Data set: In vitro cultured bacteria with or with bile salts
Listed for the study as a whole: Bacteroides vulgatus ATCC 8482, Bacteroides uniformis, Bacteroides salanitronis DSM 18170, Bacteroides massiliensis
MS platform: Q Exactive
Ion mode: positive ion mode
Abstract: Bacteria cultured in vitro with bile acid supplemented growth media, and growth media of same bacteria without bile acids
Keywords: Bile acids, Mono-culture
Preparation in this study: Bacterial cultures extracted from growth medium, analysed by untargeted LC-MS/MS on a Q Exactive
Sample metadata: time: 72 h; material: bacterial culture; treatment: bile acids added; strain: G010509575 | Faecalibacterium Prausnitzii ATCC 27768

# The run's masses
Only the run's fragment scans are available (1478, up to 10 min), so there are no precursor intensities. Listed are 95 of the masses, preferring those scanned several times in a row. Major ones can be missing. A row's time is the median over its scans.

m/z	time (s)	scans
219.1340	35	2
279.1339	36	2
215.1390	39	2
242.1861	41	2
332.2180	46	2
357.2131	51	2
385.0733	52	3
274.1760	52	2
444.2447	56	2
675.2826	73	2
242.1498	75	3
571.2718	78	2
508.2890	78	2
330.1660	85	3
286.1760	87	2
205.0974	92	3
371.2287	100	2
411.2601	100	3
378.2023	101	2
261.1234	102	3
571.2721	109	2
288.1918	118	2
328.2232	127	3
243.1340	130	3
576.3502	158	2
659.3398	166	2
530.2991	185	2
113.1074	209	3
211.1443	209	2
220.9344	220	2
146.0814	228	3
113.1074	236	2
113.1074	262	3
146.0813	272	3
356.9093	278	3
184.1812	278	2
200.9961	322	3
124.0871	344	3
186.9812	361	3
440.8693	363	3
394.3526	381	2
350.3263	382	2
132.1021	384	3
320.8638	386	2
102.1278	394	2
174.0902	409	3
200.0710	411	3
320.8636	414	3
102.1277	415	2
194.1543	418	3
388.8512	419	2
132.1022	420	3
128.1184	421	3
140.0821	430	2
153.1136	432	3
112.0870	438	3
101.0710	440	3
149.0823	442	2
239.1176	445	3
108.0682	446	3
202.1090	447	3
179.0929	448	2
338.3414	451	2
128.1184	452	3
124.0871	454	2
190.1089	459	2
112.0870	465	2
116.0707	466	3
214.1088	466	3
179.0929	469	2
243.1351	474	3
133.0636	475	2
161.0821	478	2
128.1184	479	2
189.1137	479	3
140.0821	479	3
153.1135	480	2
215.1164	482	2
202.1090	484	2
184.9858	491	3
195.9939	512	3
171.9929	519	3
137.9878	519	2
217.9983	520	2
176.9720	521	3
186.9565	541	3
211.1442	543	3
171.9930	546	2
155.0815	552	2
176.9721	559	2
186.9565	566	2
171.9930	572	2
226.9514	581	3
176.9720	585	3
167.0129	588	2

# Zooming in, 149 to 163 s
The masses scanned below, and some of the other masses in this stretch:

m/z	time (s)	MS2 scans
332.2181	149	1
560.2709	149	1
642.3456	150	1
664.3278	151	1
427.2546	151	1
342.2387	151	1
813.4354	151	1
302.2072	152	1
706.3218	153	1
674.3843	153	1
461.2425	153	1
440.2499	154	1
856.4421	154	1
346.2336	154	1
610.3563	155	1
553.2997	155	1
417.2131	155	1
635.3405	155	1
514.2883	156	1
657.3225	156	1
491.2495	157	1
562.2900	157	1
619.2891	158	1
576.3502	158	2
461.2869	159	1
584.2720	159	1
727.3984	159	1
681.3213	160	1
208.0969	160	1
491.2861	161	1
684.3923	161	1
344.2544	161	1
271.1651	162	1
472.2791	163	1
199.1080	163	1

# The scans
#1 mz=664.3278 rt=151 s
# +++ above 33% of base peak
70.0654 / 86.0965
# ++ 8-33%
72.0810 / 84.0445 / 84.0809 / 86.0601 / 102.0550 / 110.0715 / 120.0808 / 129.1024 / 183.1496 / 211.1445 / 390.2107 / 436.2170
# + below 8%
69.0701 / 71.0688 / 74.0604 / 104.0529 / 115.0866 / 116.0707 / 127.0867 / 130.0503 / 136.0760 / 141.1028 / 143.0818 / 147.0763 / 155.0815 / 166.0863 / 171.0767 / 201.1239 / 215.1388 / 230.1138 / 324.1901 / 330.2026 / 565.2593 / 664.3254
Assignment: C28H47N7NaO10+; most likely C28H47N7O10 as [M+Na]+. No structure assigned. This ion alone may not settle the call.
Fragment ions: 69.0701 C5H9+; 70.0654 C4H8N+; 72.0810 C4H10N+; 74.0604 C3H8NO+; 84.0445 C4H6NO+; 84.0809 C5H10N+; 86.0601 C4H8NO+; 86.0965 C5H12N+; 102.0550 C4H8NO2+; 110.0715 C5H8N3+; 116.0707 C5H10NO2+; 120.0808 C8H10N+; 129.1024 C6H13N2O+; 130.0503 C5H8NO3+; 136.0760 C8H10NO+; 143.0818 C6H11N2O2+; 147.0763 C5H11N2O3+; 183.1496 C10H19N2O+; 201.1239 C9H17N2O3+; 211.1445 C11H19N2O2+; 565.2593 C23H38N6NaO9+ loss of C5H9NO; 664.3254 C28H47N7NaO10+ (precursor)

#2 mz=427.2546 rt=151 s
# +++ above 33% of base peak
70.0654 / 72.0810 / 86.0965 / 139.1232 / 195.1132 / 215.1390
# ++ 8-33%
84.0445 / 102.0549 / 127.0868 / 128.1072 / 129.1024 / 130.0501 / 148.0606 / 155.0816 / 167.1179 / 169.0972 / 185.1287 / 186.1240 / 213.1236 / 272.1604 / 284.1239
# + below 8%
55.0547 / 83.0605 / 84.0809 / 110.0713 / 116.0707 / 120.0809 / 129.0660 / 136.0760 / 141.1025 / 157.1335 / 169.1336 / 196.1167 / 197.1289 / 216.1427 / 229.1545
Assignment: C20H35N4O6+; most likely C20H34N4O6 as [M+H]+. No structure assigned.
Fragment ions: 70.0654 C4H8N+; 72.0810 C4H10N+; 83.0605 C4H7N2+; 84.0445 C4H6NO+; 84.0809 C5H10N+; 86.0965 C5H12N+; 102.0549 C4H8NO2+; 110.0713 C5H8N3+; 116.0707 C5H10NO2+; 120.0809 C8H10N+; 127.0868 C6H11N2O+; 128.1072 C7H14NO+; 129.1024 C6H13N2O+; 130.0501 C5H8NO3+; 136.0760 C8H10NO+; 139.1232 C8H15N2+; 141.1025 C7H13N2O+; 148.0606 C5H10NO4+; 155.0816 C7H11N2O2+; 157.1335 C8H17N2O+; 167.1179 C9H15N2O+; 169.0972 C8H13N2O2+; 169.1336 C9H17N2O+; 185.1287 C9H17N2O2+; 186.1240 C8H16N3O2+; 195.1132 C10H15N2O2+; 197.1289 C10H17N2O2+; 213.1236 C10H17N2O3+; 215.1390 C10H19N2O3+; 229.1545 C11H21N2O3+ loss of C9H14N2O3; 272.1604 C12H22N3O4+ loss of C8H13NO2; 284.1239 C12H18N3O5+ loss of C8H17NO
Ranked candidates for C20H34N4O6 [M+H]+: CC(=O)NC(CC(C)C)C(=O)NCC(=O)N1CCCC1C(=O)NC(C(=O)O)C(C)C (in silico): 0.12; something else: 0.88

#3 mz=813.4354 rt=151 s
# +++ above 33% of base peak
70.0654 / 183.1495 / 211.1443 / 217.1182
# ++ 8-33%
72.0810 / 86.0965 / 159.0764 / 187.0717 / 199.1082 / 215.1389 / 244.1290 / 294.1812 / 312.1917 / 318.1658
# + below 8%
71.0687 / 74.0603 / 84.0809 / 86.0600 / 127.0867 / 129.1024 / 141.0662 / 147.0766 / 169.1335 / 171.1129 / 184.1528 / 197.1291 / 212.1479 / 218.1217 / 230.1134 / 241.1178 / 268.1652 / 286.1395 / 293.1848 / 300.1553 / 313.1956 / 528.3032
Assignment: C36H61N8O13+; most likely C36H60N8O13 as [M+H]+. No structure assigned.
Fragment ions: 70.0654 C4H8N+; 72.0810 C4H10N+; 86.0965 C5H12N+; 159.0764 C6H11N2O3+; 171.1129 C8H15N2O2+; 183.1495 C10H19N2O+; 187.0717 C7H11N2O4+; 199.1082 C9H15N2O3+; 211.1443 C11H19N2O2+; 215.1389 C10H19N2O3+; 217.1182 C9H17N2O4+; 241.1178 C11H17N2O4+; 244.1290 C10H18N3O4+; 294.1812 C15H24N3O3+; 312.1917 C15H26N3O4+; 318.1658 C13H24N3O6+

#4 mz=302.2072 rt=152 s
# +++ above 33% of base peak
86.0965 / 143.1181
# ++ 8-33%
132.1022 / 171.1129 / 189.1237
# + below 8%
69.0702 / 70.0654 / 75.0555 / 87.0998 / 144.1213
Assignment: C14H28N3O4+; most likely C14H27N3O4 as [M+H]+. No structure assigned.
Fragment ions: 75.0555 C2H7N2O+; 86.0965 C5H12N+; 132.1022 C6H14NO2+ loss of C8H14N2O2; 143.1181 C7H15N2O+ loss of C7H13NO3; 171.1129 C8H15N2O2+ loss of C6H13NO2; 189.1237 C8H17N2O3+ loss of C6H11NO
Ranked candidates for C14H27N3O4 [M+H]+: Gly-Ile-Ile, CCC(C)C(NC(=O)C(NC(=O)CN)C(C)CC)C(=O)O: 0.17; Gly-Leu-Ile, CCC(C)C(NC(=O)C(CC(C)C)NC(=O)CN)C(=O)O: 0.05; Gly-Ile-Leu, CCC(C)C(NC(=O)CN)C(=O)NC(CC(C)C)C(=O)O: 0.04; something else: 0.74

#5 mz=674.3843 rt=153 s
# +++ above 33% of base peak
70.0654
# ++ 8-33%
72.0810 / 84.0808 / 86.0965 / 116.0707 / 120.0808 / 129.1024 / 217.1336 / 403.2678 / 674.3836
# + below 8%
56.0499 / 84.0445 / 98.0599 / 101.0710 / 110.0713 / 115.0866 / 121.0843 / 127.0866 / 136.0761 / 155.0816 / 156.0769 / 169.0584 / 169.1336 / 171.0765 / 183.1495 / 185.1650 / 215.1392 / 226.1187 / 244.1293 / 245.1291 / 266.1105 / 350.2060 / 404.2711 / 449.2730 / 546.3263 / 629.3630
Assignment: C31H53N7NaO8+; most likely C31H53N7O8 as [M+Na]+. No structure assigned. A better scan would help confirm this.
Fragment ions: 70.0654 C4H8N+; 72.0810 C4H10N+; 84.0445 C4H6NO+; 84.0808 C5H10N+; 86.0965 C5H12N+; 110.0713 C5H8N3+; 115.0866 C5H11N2O+; 116.0707 C5H10NO2+; 120.0808 C8H10N+; 129.1024 C6H13N2O+; 155.0816 C7H11N2O2+; 156.0769 C6H10N3O2+; 169.1336 C9H17N2O+; 183.1495 C10H19N2O+; 217.1336 C13H17N2O+; 226.1187 C10H16N3O3+; 245.1291 C14H17N2O2+; 674.3836 C31H53N7NaO8+ (precursor)

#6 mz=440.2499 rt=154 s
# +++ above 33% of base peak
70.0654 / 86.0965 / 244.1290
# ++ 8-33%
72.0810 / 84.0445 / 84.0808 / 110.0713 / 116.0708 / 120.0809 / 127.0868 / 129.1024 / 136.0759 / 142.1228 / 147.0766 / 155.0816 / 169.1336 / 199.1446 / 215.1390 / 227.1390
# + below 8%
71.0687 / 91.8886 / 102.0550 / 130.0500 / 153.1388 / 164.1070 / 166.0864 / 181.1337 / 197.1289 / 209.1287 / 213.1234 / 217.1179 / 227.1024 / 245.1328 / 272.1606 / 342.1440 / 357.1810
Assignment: C20H34N5O6+; most likely C20H33N5O6 as [M+H]+. No structure assigned. Likely class: Polypeptides.
Fragment ions: 70.0654 C4H8N+; 72.0810 C4H10N+; 84.0445 C4H6NO+; 84.0808 C5H10N+; 86.0965 C5H12N+; 102.0550 C4H8NO2+; 110.0713 C5H8N3+; 116.0708 C5H10NO2+; 120.0809 C8H10N+; 127.0868 C6H11N2O+; 129.1024 C6H13N2O+; 130.0500 C5H8NO3+; 136.0759 C8H10NO+; 142.1228 C8H16NO+; 147.0766 C5H11N2O3+; 153.1388 C9H17N2+; 155.0816 C7H11N2O2+; 169.1336 C9H17N2O+; 181.1337 C10H17N2O+; 197.1289 C10H17N2O2+; 199.1446 C10H19N2O2+; 209.1287 C11H17N2O2+; 215.1390 C10H19N2O3+; 217.1179 C9H17N2O4+; 227.1390 C11H19N2O3+; 244.1290 C10H18N3O4+ loss of C10H16N2O2; 272.1606 C12H22N3O4+ loss of C8H12N2O2
Ranked candidates for C20H33N5O6 [M+H]+: CC(C)C(NC(=O)C1CCCN1)C(=O)N1CCCC1C(=O)NC(CCC(N)=O)C(=O)O (in silico): 0.16; CC(C)C(N)C(=O)N1CCCC1C(=O)N1CCCC1C(=O)NC(CCC(N)=O)C(=O)O (in silico): 0.03; something else: 0.81

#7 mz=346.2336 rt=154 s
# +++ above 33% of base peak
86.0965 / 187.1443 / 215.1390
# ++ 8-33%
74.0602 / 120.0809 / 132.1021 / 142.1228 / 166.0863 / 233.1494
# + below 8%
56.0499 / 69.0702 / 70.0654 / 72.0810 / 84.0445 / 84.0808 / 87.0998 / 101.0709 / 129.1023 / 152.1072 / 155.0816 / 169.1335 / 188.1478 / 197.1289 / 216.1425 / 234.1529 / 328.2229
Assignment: C16H32N3O5+; most likely C16H31N3O5 as [M+H]+. No structure assigned.
Fragment ions: 70.0654 C4H8N+; 74.0602 C3H8NO+; 86.0965 C5H12N+; 120.0809 C8H10N+; 132.1021 C6H14NO2+; 142.1228 C8H16NO+; 166.0863 C9H12NO2+; 187.1443 C9H19N2O2+ loss of C7H13NO3; 197.1289 C10H17N2O2+ loss of C6H15NO3; 215.1390 C10H19N2O3+ loss of C6H13NO2; 233.1494 C10H21N2O4+ loss of C6H11NO
Ranked candidates for C16H31N3O5 [M+H]+: Thr-Ile-Ile, CCC(C)C(NC(=O)C(NC(=O)C(N)C(C)O)C(C)CC)C(=O)O: 0.13; Thr-Ile-Leu, CCC(C)C(NC(=O)C(N)C(C)O)C(=O)NC(CC(C)C)C(=O)O: 0.07; Thr-Leu-Ile, CCC(C)C(NC(=O)C(CC(C)C)NC(=O)C(N)C(C)O)C(=O)O: 0.05; something else: 0.75

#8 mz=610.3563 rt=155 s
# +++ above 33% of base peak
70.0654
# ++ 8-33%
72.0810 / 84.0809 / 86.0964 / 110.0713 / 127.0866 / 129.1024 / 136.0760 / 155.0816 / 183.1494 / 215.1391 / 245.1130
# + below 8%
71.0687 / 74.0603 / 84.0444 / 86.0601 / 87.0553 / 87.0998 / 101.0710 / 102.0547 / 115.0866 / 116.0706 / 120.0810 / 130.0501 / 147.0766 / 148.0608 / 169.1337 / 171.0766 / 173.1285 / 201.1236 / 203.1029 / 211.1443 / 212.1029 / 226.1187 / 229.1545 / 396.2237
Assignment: Fragments with one fitting formula: 169.1337 C9H17N2O+, 155.0816 C7H11N2O2+, 136.0760 C8H10NO+, 129.1024 C6H13N2O+, 127.0866 C6H11N2O+, 120.0810 C8H10N+, 110.0713 C5H8N3+, 86.0964 C5H12N+, 84.0809 C5H10N+, 84.0444 C4H6NO+, 72.0810 C4H10N+, 70.0654 C4H8N+. Commonly read as 86.0964 (leucine or isoleucine immonium), 70.0654 (proline immonium), though other structures fit. Formula candidates: C28H48N7O8+, score 0.11.

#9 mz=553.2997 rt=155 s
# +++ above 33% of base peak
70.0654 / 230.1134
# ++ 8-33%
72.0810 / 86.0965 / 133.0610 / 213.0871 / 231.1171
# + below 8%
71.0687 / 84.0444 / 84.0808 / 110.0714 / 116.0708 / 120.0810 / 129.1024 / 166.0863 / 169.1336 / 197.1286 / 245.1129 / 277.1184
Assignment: The ion is C25H41N6O8+.
Fragment ions: 70.0654 C4H8N+; 72.0810 C4H10N+; 86.0965 C5H12N+; 120.0810 C8H10N+; 129.1024 C6H13N2O+; 133.0610 C4H9N2O3+; 169.1336 C9H17N2O+; 213.0871 C9H13N2O4+; 230.1134 C9H16N3O4+

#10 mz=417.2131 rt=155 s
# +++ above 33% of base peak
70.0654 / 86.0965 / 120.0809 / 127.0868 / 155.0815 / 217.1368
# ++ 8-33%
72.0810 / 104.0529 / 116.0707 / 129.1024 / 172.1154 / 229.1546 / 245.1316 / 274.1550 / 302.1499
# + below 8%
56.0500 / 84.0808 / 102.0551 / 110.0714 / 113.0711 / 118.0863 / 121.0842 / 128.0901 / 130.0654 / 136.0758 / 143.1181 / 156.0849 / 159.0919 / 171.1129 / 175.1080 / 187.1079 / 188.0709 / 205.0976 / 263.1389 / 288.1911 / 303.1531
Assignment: C21H29N4O5+; most likely C21H28N4O5 as [M+H]+. No structure assigned.
Fragment ions: 70.0654 C4H8N+; 72.0810 C4H10N+; 84.0808 C5H10N+; 86.0965 C5H12N+; 110.0714 C5H8N3+; 116.0707 C5H10NO2+; 120.0809 C8H10N+; 127.0868 C6H11N2O+; 129.1024 C6H13N2O+; 155.0815 C7H11N2O2+; 171.1129 C8H15N2O2+; 175.1080 C7H15N2O3+; 188.0709 C11H10NO2+; 229.1546 C11H21N2O3+ loss of C10H8N2O2; 263.1389 C14H19N2O3+ loss of C7H10N2O2; 274.1550 C15H20N3O2+ loss of C6H9NO3; 302.1499 C16H20N3O3+ loss of C5H9NO2
Ranked candidates for C21H28N4O5 [M+H]+: NCC(=O)N1CCCC1C(=O)NC(Cc1ccccc1)C(=O)N1CCCC1C(=O)O (in silico): 0.19; something else: 0.81

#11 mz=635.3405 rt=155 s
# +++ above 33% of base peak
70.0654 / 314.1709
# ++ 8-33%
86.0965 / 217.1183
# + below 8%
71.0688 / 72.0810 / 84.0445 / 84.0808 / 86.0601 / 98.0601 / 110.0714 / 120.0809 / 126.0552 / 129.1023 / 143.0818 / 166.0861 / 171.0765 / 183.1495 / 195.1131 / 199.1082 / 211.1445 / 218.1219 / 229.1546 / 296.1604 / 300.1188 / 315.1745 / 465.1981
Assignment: Ion formula probably C30H47N6O9+.
Fragment ions: 70.0654 C4H8N+; 72.0810 C4H10N+; 86.0601 C4H8NO+; 86.0965 C5H12N+; 126.0552 C6H8NO2+; 143.0818 C6H11N2O2+; 171.0765 C7H11N2O3+; 183.1495 C10H19N2O+; 217.1183 C9H17N2O4+; 296.1604 C14H22N3O4+; 314.1709 C14H24N3O5+

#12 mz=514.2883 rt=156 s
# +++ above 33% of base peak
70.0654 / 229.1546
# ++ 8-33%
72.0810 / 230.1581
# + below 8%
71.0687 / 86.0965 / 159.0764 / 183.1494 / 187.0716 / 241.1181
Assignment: The ion is C23H40N5O8+.
Fragment ions: 70.0654 C4H8N+; 72.0810 C4H10N+; 86.0965 C5H12N+; 159.0764 C6H11N2O3+; 187.0716 C7H11N2O4+; 229.1546 C11H21N2O3+

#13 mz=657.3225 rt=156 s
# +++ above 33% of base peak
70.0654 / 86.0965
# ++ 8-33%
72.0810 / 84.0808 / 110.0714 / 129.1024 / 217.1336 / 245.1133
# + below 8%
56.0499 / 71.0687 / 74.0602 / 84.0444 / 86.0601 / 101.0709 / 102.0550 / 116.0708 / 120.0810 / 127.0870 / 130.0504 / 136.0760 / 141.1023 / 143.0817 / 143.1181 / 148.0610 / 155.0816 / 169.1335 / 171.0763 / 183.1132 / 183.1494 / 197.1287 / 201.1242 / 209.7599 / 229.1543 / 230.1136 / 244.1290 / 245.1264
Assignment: C30H46N6NaO9+; most likely C30H46N6O9 as [M+Na]+. No structure assigned. This ion alone may not settle the call.
Fragment ions: 70.0654 C4H8N+; 72.0810 C4H10N+; 84.0444 C4H6NO+; 84.0808 C5H10N+; 86.0601 C4H8NO+; 86.0965 C5H12N+; 110.0714 C5H8N3+; 120.0810 C8H10N+; 129.1024 C6H13N2O+; 136.0760 C8H10NO+; 143.1181 C7H15N2O+; 155.0816 C7H11N2O2+; 171.0763 C7H11N2O3+; 183.1494 C10H19N2O+; 217.1336 C13H17N2O+; 244.1290 C10H18N3O4+; 245.1264 C12H18N2NaO2+

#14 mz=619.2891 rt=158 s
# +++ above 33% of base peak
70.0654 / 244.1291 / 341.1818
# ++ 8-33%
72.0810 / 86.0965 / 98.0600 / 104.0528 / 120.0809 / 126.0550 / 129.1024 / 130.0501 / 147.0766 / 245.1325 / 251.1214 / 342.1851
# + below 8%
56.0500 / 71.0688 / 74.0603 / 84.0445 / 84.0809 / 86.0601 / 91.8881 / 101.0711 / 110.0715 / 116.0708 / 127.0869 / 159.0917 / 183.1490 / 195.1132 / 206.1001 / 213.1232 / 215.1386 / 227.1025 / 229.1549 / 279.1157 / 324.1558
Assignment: C29H43N6O7S+; most likely C29H42N6O7S as [M+H]+. No structure assigned.
Fragment ions: 70.0654 C4H8N+; 72.0810 C4H10N+; 84.0445 C4H6NO+; 84.0809 C5H10N+; 86.0965 C5H12N+; 98.0600 C5H8NO+; 101.0711 C4H9N2O+; 104.0528 C4H10NS+; 110.0715 C5H8N3+; 116.0708 C5H10NO2+; 120.0809 C8H10N+; 126.0550 C6H8NO2+; 129.1024 C6H13N2O+; 130.0501 C5H8NO3+; 147.0766 C5H11N2O3+; 195.1132 C10H15N2O2+; 206.1001 C12H16NS+; 227.1025 C10H15N2O4+; 244.1291 C10H18N3O4+; 251.1214 C13H19N2OS+; 279.1157 C14H19N2O2S+; 341.1818 C15H25N4O5+
Ranked candidates for C29H42N6O7S [M+H]+: CSCCC(N)C(=O)NC(Cc1ccccc1)C(=O)N1CCCC1C(=O)N1CCCC1C(=O)NC(CCC(N)=O)C(=O)O (in silico): 0.23; something else: 0.77

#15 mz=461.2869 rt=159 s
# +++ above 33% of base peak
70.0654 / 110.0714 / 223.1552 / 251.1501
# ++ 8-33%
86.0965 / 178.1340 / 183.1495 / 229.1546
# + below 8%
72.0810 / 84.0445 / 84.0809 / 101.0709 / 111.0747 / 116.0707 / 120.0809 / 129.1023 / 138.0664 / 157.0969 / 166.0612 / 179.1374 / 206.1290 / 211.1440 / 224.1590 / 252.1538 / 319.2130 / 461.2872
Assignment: Ion formula probably C23H37N6O4+. This ion alone may not settle the call.
Fragment ions: 70.0654 C4H8N+; 72.0810 C4H10N+; 86.0965 C5H12N+; 110.0714 C5H8N3+; 138.0664 C6H8N3O+; 157.0969 C7H13N2O2+; 178.1340 C10H16N3+; 183.1495 C10H19N2O+; 206.1290 C11H16N3O+; 223.1552 C11H19N4O+; 229.1546 C11H21N2O3+; 251.1501 C12H19N4O2+; 461.2872 C23H37N6O4+ (precursor)

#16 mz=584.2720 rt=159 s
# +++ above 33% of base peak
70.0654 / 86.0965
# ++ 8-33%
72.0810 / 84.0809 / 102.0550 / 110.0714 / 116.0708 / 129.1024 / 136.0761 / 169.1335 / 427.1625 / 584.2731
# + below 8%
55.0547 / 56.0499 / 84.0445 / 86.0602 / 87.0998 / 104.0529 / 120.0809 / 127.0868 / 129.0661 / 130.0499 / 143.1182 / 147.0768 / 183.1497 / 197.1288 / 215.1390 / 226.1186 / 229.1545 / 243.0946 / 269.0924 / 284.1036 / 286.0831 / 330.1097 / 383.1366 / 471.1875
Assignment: C24H43N5NaO8S+; most likely C24H43N5O8S as [M+Na]+. No structure assigned. This ion alone may not settle the call.
Fragment ions: 70.0654 C4H8N+; 72.0810 C4H10N+; 84.0445 C4H6NO+; 84.0809 C5H10N+; 86.0602 C4H8NO+; 86.0965 C5H12N+; 102.0550 C4H8NO2+; 104.0529 C4H10NS+; 110.0714 C5H8N3+; 116.0708 C5H10NO2+; 120.0809 C8H10N+; 127.0868 C6H11N2O+; 129.0661 C5H9N2O2+; 129.1024 C6H13N2O+; 130.0499 C5H8NO3+; 136.0761 C8H10NO+; 143.1182 C7H15N2O+; 169.1335 C9H17N2O+; 183.1497 C10H19N2O+; 197.1288 C10H17N2O2+; 215.1390 C10H19N2O3+; 226.1186 C10H16N3O3+; 229.1545 C11H21N2O3+; 330.1097 C11H21N3NaO5S+; 383.1366 C14H24N4NaO5S+; 427.1625 C16H28N4NaO6S+ loss of C8H15NO2; 471.1875 C18H32N4NaO7S+ loss of C6H11NO; 584.2731 C24H43N5NaO8S+ (precursor)

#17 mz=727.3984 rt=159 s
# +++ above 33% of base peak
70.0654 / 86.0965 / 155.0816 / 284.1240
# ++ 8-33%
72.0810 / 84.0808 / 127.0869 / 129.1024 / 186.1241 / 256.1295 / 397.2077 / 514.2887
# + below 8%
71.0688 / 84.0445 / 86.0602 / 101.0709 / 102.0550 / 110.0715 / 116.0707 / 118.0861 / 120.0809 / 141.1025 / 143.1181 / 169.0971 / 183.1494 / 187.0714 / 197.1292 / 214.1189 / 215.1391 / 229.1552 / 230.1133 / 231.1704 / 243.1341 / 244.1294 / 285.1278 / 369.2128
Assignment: Ion formula probably C32H55N8O11+.
Fragment ions: 70.0654 C4H8N+; 72.0810 C4H10N+; 84.0445 C4H6NO+; 84.0808 C5H10N+; 86.0602 C4H8NO+; 86.0965 C5H12N+; 102.0550 C4H8NO2+; 110.0715 C5H8N3+; 120.0809 C8H10N+; 127.0869 C6H11N2O+; 129.1024 C6H13N2O+; 141.1025 C7H13N2O+; 155.0816 C7H11N2O2+; 186.1241 C8H16N3O2+; 197.1292 C10H17N2O2+; 215.1391 C10H19N2O3+; 231.1704 C11H23N2O3+; 243.1341 C11H19N2O4+; 256.1295 C11H18N3O4+; 284.1240 C12H18N3O5+; 514.2887 C23H40N5O8+

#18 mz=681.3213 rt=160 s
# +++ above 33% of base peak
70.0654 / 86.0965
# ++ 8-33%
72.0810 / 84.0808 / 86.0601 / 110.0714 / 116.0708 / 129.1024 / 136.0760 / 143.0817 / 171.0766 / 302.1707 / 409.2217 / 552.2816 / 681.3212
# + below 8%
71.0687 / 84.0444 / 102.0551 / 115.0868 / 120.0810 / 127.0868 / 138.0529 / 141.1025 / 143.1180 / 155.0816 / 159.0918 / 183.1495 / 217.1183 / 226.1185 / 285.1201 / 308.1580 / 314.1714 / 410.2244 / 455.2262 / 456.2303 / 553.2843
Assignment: Tentatively CC(NC(=O)C(N)C(C)C)C(=O)N1CCCC1C(=O)NC(Cc1ccccc1)C(=O)N1CCCC1C(=O)NC(CCC(=O)O)C(=O)O or a related isomer (C32H46N6O9, [M+Na]+). This ion alone may not settle the call.
Fragment ions: 70.0654 C4H8N+; 72.0810 C4H10N+; 84.0444 C4H6NO+; 84.0808 C5H10N+; 86.0601 C4H8NO+; 86.0965 C5H12N+; 110.0714 C5H8N3+; 115.0868 C5H11N2O+; 116.0708 C5H10NO2+; 120.0810 C8H10N+; 129.1024 C6H13N2O+; 136.0760 C8H10NO+; 143.0817 C6H11N2O2+; 143.1180 C7H15N2O+; 155.0816 C7H11N2O2+; 171.0766 C7H11N2O3+; 183.1495 C10H19N2O+; 226.1185 C10H16N3O3+; 302.1707 C13H24N3O5+; 314.1714 C14H24N3O5+; 681.3212 C32H46N6NaO9+ (precursor)

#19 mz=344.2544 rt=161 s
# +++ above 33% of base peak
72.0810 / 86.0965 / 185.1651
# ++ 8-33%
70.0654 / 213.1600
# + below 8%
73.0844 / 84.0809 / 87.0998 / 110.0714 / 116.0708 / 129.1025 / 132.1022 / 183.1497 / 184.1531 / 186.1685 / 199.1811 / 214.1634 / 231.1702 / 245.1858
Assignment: C17H34N3O4+; most likely C17H33N3O4 as [M+H]+. No structure assigned.
Fragment ions: 70.0654 C4H8N+; 72.0810 C4H10N+; 86.0965 C5H12N+; 132.1022 C6H14NO2+; 185.1651 C10H21N2O+ loss of C7H13NO3; 199.1811 C11H23N2O+ loss of C6H11NO3; 213.1600 C11H21N2O2+ loss of C6H13NO2; 231.1702 C11H23N2O3+ loss of C6H11NO; 245.1858 C12H25N2O3+ loss of C5H9NO
Ranked candidates for C17H33N3O4 [M+H]+: Val-Ile-Ile, CCC(C)C(NC(=O)C(NC(=O)C(N)C(C)C)C(C)CC)C(=O)O: 0.06; Val-Ile-Leu, CCC(C)C(NC(=O)C(N)C(C)C)C(=O)NC(CC(C)C)C(=O)O: 0.04; Val-Leu-Ile, CCC(C)C(NC(=O)C(CC(C)C)NC(=O)C(N)C(C)C)C(=O)O: 0.03; something else: 0.87

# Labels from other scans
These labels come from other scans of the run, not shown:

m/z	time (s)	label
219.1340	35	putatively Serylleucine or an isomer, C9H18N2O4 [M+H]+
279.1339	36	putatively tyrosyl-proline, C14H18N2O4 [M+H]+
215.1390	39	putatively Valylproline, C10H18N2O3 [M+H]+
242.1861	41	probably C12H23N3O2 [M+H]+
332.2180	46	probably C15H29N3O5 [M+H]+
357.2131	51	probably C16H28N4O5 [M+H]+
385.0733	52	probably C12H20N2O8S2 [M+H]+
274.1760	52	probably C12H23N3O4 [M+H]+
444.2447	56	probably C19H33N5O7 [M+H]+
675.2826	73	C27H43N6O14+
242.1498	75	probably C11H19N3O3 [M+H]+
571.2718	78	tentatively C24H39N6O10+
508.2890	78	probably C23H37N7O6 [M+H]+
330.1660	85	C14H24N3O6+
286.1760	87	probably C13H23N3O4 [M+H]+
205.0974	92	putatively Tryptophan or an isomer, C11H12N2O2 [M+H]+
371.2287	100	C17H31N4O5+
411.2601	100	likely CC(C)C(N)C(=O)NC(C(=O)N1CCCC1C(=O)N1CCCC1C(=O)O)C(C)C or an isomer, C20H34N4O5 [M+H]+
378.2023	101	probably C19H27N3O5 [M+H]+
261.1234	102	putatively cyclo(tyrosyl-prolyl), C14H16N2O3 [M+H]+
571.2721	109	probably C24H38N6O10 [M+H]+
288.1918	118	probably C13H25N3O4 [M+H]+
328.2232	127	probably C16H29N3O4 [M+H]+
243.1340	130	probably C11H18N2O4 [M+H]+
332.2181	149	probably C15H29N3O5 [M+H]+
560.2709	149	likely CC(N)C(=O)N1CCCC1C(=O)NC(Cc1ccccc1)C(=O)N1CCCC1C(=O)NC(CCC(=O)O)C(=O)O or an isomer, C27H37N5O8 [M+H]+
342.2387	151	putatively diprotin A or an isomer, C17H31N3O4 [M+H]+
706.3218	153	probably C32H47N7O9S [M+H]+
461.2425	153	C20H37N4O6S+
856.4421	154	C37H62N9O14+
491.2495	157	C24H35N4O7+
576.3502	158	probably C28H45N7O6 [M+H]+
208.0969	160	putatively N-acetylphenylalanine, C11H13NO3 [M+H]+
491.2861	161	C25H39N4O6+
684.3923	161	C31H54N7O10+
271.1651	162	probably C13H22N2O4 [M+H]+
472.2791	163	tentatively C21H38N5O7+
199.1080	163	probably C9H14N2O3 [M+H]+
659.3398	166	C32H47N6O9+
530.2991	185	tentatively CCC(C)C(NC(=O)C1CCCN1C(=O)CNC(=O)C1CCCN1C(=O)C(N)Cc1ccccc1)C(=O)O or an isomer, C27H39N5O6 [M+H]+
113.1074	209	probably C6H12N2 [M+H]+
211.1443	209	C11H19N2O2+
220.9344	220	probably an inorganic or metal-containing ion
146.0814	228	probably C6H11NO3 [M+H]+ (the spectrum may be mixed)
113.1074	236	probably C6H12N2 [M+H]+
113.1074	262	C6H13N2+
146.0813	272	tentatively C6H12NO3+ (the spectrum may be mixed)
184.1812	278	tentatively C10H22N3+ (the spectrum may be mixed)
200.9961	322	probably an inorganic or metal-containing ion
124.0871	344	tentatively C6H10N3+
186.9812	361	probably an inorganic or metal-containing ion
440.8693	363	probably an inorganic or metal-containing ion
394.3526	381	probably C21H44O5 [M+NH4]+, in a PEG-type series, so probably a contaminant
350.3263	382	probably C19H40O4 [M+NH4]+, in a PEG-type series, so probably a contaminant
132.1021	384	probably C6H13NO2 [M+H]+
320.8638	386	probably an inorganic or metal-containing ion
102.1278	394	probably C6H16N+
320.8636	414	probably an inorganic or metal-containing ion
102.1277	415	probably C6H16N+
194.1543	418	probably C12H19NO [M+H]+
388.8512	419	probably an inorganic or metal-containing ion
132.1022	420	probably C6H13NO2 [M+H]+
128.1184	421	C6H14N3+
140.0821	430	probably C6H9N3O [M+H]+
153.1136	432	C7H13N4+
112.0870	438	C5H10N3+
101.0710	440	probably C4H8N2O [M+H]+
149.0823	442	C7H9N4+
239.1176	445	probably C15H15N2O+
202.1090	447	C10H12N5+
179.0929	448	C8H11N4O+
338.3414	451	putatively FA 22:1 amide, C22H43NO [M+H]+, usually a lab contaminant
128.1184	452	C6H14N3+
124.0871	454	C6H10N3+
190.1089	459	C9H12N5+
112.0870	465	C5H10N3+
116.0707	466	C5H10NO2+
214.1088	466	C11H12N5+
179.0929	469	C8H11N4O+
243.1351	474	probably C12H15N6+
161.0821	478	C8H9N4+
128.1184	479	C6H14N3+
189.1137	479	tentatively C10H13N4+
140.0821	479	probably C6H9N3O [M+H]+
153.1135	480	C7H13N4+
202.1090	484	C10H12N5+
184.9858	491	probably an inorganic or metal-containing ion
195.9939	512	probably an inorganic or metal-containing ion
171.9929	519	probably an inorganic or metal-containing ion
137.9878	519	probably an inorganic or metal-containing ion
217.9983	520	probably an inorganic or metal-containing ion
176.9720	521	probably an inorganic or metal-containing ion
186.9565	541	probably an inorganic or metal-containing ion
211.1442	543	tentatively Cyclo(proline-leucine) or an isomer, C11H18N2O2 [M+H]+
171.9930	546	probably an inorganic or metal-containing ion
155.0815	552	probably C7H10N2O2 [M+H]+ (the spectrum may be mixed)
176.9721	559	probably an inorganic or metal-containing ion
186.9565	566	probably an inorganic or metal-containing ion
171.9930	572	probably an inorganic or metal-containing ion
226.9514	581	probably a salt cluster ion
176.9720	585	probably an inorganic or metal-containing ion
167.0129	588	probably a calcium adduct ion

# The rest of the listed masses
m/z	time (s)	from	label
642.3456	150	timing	probably [M+H]+ of the molecule that gives 664.3278 (C28H47N7O10)
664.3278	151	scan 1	probably C28H47N7O10 [M+Na]+
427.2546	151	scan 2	probably C20H34N4O6 [M+H]+
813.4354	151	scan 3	probably C36H60N8O13 [M+H]+
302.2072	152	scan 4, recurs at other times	probably C14H27N3O4 [M+H]+ (perhaps background, or a peak's tail)
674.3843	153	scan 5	probably C31H53N7O8 [M+Na]+
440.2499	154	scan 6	probably C20H33N5O6 [M+H]+
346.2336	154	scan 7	probably C16H31N3O5 [M+H]+
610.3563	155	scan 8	no label
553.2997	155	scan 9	C25H41N6O8+
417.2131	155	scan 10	probably C21H28N4O5 [M+H]+
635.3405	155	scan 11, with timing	probably [M+H]+ of the molecule that gives 657.3225 (C30H46N6O9)
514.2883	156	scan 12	C23H40N5O8+
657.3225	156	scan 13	probably C30H46N6O9 [M+Na]+
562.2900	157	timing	probably [M+H]+ of the molecule that gives 584.2720 (C24H43N5O8S)
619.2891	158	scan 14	probably C29H42N6O7S [M+H]+
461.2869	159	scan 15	tentatively C23H37N6O4+
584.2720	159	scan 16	probably C24H43N5O8S [M+Na]+
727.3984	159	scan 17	tentatively C32H55N8O11+
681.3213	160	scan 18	tentatively CC(NC(=O)C(N)C(C)C)C(=O)N1CCCC1C(=O)NC(Cc1ccccc1)C(=O)N1CCCC1C(=O)NC(CCC(=O)O)C(=O)O or an isomer, C32H46N6O9 [M+Na]+
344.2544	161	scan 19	probably C17H33N3O4 [M+H]+
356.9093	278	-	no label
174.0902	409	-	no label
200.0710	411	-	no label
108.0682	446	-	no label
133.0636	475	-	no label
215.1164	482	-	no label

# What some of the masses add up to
- At 151 s, 2 masses probably come from one molecule, C28H47N7O10: 664.3278 [M+Na]+ and 642.3456 [M+H]+.
- At 156 s, 2 masses probably come from one molecule, C30H46N6O9: 657.3225 [M+Na]+ and 635.3405 [M+H]+.
- At 159 s, 2 masses probably come from one molecule, C24H43N5O8S: 584.2720 [M+Na]+ and 562.2900 [M+H]+.